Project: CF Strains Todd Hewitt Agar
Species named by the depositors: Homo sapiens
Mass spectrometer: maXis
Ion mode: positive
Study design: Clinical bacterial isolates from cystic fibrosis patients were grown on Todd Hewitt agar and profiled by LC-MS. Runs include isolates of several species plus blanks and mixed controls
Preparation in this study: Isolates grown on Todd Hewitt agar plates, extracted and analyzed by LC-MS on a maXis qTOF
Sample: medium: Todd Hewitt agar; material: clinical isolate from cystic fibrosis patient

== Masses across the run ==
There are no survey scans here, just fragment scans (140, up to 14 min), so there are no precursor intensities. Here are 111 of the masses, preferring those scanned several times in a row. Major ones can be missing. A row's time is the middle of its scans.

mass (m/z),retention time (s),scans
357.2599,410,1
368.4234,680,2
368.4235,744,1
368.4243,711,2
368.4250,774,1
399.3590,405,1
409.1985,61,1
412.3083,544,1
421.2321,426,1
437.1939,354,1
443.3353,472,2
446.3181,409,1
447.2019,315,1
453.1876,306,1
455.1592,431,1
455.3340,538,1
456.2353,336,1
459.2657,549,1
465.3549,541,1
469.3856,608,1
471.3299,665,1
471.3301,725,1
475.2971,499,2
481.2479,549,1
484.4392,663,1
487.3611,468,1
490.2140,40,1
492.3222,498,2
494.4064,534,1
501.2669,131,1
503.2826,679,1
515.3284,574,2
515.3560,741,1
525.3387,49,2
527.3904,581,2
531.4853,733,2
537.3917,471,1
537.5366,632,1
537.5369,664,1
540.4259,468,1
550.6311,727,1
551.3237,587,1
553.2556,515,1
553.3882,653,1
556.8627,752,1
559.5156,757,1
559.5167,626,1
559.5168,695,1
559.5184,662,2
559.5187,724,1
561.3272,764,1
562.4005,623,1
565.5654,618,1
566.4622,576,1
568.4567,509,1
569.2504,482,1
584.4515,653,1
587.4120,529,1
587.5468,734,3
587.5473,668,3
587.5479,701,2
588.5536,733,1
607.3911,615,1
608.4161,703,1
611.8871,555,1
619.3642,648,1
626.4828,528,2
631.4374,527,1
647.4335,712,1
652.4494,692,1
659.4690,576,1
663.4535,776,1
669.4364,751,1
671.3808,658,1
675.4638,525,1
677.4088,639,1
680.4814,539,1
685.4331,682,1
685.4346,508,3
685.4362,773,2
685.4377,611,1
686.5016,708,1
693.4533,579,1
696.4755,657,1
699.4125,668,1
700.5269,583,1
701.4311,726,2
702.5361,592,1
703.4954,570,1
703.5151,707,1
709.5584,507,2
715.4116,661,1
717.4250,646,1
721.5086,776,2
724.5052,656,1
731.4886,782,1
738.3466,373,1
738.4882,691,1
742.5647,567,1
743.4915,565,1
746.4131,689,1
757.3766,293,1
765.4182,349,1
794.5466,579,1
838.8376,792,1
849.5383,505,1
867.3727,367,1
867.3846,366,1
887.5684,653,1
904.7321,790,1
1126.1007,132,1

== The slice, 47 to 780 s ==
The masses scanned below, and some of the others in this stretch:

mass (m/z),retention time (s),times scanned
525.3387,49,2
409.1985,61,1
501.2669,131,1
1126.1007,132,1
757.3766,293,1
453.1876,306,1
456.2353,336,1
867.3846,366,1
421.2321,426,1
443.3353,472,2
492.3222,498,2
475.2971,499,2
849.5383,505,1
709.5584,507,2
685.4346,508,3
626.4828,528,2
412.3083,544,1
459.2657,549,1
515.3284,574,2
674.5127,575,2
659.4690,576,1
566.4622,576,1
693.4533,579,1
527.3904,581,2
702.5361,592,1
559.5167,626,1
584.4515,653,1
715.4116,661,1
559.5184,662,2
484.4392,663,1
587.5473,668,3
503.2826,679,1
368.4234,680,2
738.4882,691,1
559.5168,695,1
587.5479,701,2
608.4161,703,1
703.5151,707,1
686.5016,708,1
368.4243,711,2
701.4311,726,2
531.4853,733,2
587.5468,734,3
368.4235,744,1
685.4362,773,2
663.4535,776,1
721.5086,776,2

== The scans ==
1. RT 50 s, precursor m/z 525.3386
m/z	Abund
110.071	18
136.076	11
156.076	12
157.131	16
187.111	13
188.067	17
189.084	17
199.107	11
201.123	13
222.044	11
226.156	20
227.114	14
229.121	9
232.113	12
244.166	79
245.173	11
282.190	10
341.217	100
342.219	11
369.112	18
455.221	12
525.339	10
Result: No confident match or formula.

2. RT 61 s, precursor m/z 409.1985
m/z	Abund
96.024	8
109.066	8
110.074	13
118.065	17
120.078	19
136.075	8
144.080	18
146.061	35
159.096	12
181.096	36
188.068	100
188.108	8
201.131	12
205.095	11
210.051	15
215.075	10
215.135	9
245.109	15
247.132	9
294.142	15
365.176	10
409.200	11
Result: Fragments with one fitting formula: 118.065 C8H8N+, 109.066 C7H9O+.

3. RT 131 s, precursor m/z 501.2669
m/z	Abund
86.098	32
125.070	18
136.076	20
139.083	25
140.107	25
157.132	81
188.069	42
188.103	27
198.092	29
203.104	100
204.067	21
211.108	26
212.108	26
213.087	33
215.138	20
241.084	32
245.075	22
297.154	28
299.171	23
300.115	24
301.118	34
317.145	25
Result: No annotation.

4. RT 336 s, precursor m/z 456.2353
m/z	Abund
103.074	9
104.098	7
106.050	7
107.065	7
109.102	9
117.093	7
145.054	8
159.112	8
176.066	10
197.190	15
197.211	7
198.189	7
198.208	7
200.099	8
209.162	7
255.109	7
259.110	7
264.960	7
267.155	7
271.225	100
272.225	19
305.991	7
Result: Composition C19H39NO9P+; not identified further. Confidence 0.94. Class: Glycerophospholipids.
Assigned peaks: m/z 106.050 C3H8NO3+; m/z 109.102 C8H13+; m/z 197.190 C13H25O+; m/z 271.225 C16H31O3+

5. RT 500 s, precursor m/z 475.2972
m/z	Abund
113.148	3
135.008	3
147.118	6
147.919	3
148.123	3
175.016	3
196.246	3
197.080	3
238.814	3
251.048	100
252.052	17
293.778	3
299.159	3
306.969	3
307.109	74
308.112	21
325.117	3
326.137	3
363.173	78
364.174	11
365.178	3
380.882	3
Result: C28H44O4P+; most likely C28H43O4P as [M+H]+. No structure assigned. Confidence 0.87. Class: Organic phosphoric acids and derivatives.
Assigned peaks: m/z 307.109 C16H20O4P+; m/z 363.173 C20H28O4P+

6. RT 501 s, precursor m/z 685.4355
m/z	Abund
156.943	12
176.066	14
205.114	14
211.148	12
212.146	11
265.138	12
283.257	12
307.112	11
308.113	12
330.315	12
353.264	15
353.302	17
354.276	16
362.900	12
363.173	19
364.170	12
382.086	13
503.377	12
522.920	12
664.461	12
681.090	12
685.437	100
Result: Composition C42H63NaO4P+; not identified further. This ion alone may not settle the call.

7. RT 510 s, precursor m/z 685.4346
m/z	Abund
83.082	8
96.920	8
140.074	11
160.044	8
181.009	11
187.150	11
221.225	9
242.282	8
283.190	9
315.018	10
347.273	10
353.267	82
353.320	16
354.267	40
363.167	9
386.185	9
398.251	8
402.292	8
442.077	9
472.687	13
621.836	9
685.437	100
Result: Tentative composition C42H63NaO4P+. This ion alone may not settle the call.

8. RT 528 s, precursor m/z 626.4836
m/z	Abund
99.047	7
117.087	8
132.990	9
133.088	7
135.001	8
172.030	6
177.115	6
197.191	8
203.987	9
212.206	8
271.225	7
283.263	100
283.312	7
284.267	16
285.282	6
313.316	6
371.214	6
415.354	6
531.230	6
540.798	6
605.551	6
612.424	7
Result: Tentative composition C32H68NO10+. Confidence 0.53.
Assigned peaks: m/z 271.225 C16H31O3+; m/z 283.263 C18H35O2+

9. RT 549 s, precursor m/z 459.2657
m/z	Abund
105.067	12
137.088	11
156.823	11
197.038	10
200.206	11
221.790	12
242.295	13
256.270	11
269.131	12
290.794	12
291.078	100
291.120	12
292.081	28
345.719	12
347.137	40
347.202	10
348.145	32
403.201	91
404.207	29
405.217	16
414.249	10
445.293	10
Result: Losses from the precursor: C4H8 to 403.201.

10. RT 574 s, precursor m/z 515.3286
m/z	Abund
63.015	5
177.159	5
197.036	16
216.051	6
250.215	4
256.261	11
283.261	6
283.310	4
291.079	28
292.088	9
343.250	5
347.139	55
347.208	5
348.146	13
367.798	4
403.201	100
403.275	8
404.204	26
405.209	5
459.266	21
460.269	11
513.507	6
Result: C31H48O4P+; most likely C31H47O4P as [M+H]+. No structure assigned. Confidence 0.85.
Chance of each structure for C31H47O4P [M+H]+: CC(=O)CP(=O)(Oc1ccc(C(C)(C)C)cc1C(C)(C)C)Oc1ccc(C(C)(C)C)cc1C(C)(C)C (in silico): 6%; CC(C)(C)c1cc2c(c(C(C)(C)C)c1)OP(=O)(O)Oc1c(cc(C(C)(C)C)cc1C(C)(C)C)CCC2: 6%; not listed: 88%
Assigned peaks: m/z 197.036 C9H10O3P+; m/z 291.079 C15H16O4P+; m/z 347.139 C19H24O4P+; m/z 403.201 C23H32O4P+; m/z 459.266 C27H40O4P+

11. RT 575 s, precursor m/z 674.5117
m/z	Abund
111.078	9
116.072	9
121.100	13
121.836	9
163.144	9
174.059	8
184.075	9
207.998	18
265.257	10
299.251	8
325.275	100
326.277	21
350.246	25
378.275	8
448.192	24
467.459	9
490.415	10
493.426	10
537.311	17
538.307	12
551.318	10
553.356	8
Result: Tentative composition C37H73NO7P+. This scan alone may not settle the call. Confidence 0.73.
Assigned peaks: m/z 116.072 C5H10NO2+; m/z 121.100 C9H13+; m/z 184.075 C12H10NO+; m/z 378.275 C19H41NO4P+; m/z 467.459 C34H59+

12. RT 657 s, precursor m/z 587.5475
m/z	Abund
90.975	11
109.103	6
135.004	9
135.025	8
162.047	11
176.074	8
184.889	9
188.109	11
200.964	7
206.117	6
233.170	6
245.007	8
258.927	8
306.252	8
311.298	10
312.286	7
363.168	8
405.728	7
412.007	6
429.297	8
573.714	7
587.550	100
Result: Tentative composition C36H72N2NaO2+. This ion alone may not settle the call.

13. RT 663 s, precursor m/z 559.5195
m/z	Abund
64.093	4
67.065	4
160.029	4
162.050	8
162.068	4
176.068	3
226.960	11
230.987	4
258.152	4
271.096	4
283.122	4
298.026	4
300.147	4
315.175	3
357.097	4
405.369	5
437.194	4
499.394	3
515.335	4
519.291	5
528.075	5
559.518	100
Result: Tentative composition C34H68N2NaO2+. This ion alone may not settle the call.

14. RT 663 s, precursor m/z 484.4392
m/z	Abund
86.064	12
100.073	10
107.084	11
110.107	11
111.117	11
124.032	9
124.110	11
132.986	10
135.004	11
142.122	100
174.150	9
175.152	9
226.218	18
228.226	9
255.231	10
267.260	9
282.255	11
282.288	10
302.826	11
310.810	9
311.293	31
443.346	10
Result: Tentative composition C29H58NO4+. This scan alone may not settle the call. Confidence 0.75.
Assigned peaks: m/z 107.084 C8H11+; m/z 111.117 C8H15+; m/z 142.122 C8H16NO+; m/z 255.231 C16H31O2+; m/z 311.293 C20H39O2+

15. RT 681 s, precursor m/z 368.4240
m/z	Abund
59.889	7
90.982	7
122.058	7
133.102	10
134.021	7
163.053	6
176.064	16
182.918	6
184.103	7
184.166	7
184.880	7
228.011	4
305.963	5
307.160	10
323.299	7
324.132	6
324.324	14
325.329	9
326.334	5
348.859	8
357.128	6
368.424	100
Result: Tentative composition C25H54N+. This scan alone may not settle the call.

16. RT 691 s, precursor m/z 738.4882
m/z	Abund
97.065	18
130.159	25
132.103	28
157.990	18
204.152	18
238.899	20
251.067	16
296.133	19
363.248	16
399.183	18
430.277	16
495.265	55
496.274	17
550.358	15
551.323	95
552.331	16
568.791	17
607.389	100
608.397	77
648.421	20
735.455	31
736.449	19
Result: Fragments with one fitting formula: 130.159 C8H20N+.

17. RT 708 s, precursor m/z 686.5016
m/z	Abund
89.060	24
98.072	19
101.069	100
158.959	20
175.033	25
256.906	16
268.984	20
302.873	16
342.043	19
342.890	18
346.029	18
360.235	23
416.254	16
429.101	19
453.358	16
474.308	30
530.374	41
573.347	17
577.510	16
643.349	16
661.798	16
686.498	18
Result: Fragments with one fitting formula: 89.060 C4H9O2+. Possible markers: 89.060 (polyethylene glycol unit).

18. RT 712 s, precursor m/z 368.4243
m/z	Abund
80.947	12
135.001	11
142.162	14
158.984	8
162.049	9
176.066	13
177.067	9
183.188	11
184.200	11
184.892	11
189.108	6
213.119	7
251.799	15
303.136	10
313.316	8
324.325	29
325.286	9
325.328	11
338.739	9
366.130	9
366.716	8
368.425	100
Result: Tentative composition C25H54N+. This scan alone may not settle the call. Some main peaks are unassigned, so the spectrum may be mixed.

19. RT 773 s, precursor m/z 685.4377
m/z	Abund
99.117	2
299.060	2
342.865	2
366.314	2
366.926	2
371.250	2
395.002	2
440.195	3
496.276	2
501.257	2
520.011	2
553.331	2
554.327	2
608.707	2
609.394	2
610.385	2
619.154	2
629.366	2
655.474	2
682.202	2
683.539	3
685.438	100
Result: Tentative composition C42H63NaO4P+. This ion alone may not settle the call.

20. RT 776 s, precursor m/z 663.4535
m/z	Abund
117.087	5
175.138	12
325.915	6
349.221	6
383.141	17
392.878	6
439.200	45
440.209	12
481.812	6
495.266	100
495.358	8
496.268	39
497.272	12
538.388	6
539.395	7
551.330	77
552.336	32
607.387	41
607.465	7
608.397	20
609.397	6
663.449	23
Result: Formula C42H63O4P, ion [M+H]+. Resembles Tris(2,4-di-tert-butylphenyl)phosphate (CC(C)(C)c1ccc(OP(=O)(Oc2ccc(C(C)(C)C)cc2C(C)(C)C)Oc2ccc(C(C)(C)C)cc2C(C)(C)C)c(C(C)(C)C)c1) but not peak for peak; possibly an isomer.
Assigned peaks: m/z 383.141 C22H24O4P+; m/z 439.200 C26H32O4P+; m/z 495.266 C30H40O4P+; m/z 551.330 C34H48O4P+; m/z 607.387 C38H56O4P+; m/z 663.449 C42H64O4P+ precursor

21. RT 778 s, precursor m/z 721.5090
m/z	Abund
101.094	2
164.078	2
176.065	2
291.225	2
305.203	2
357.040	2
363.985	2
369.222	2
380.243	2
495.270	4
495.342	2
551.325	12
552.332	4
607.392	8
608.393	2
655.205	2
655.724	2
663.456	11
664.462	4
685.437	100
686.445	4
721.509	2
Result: Tentative composition C44H70N2O4P+. This ion alone may not settle the call. Some main peaks are unassigned, so the spectrum may be mixed.

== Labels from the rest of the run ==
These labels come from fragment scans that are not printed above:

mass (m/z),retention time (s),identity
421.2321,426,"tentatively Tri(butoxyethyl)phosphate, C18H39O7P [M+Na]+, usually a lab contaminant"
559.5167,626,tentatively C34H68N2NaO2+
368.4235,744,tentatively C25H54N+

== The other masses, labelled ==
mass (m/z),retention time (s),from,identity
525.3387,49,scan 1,not assigned
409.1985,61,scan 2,not assigned
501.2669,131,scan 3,not assigned
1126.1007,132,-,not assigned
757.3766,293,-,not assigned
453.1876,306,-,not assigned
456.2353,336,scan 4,C19H39NO9P+
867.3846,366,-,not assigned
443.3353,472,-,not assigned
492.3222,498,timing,probably [M+NH4]+ of the molecule that gives 475.2971 (C28H43O4P)
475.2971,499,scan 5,probably C28H43O4P [M+H]+
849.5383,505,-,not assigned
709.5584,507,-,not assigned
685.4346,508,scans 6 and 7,probably C42H63NaO4P+
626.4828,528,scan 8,tentatively C32H68NO10+
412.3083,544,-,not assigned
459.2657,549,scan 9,not assigned
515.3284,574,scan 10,probably C31H47O4P [M+H]+
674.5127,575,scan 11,tentatively C37H73NO7P+
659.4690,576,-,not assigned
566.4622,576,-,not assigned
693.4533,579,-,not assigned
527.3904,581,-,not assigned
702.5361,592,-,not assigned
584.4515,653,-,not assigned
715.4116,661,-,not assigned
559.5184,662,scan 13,tentatively C34H68N2NaO2+
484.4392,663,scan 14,tentatively C29H58NO4+
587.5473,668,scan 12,tentatively C36H72N2NaO2+
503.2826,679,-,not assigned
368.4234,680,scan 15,tentatively C25H54N+
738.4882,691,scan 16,not assigned
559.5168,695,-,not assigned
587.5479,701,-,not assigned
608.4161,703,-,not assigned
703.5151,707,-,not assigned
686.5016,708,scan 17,not assigned
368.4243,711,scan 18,tentatively C25H54N+ (the spectrum may be mixed)
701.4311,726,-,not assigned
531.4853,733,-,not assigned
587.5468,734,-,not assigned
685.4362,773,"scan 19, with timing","probably [M+Na]+ of the molecule that gives 663.4535 (tentatively Tris(2,4-di-tert-butylphenyl)phosphate or an isomer), usually a lab contaminant"
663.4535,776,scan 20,"tentatively Tris(2,4-di-tert-butylphenyl)phosphate or an isomer, C42H63O4P [M+H]+, usually a lab contaminant"
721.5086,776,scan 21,tentatively C44H70N2O4P+ (the spectrum may be mixed)

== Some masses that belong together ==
- At 499 s, 2 masses probably come from one molecule, C28H43O4P: 475.2971 [M+H]+ and 492.3222 [M+NH4]+.
- At 776 s, 2 masses probably come from one molecule, tentatively Tris(2,4-di-tert-butylphenyl)phosphate or an isomer (C42H63O4P), usually a lab contaminant: 663.4535 [M+H]+ and 685.4362 [M+Na]+.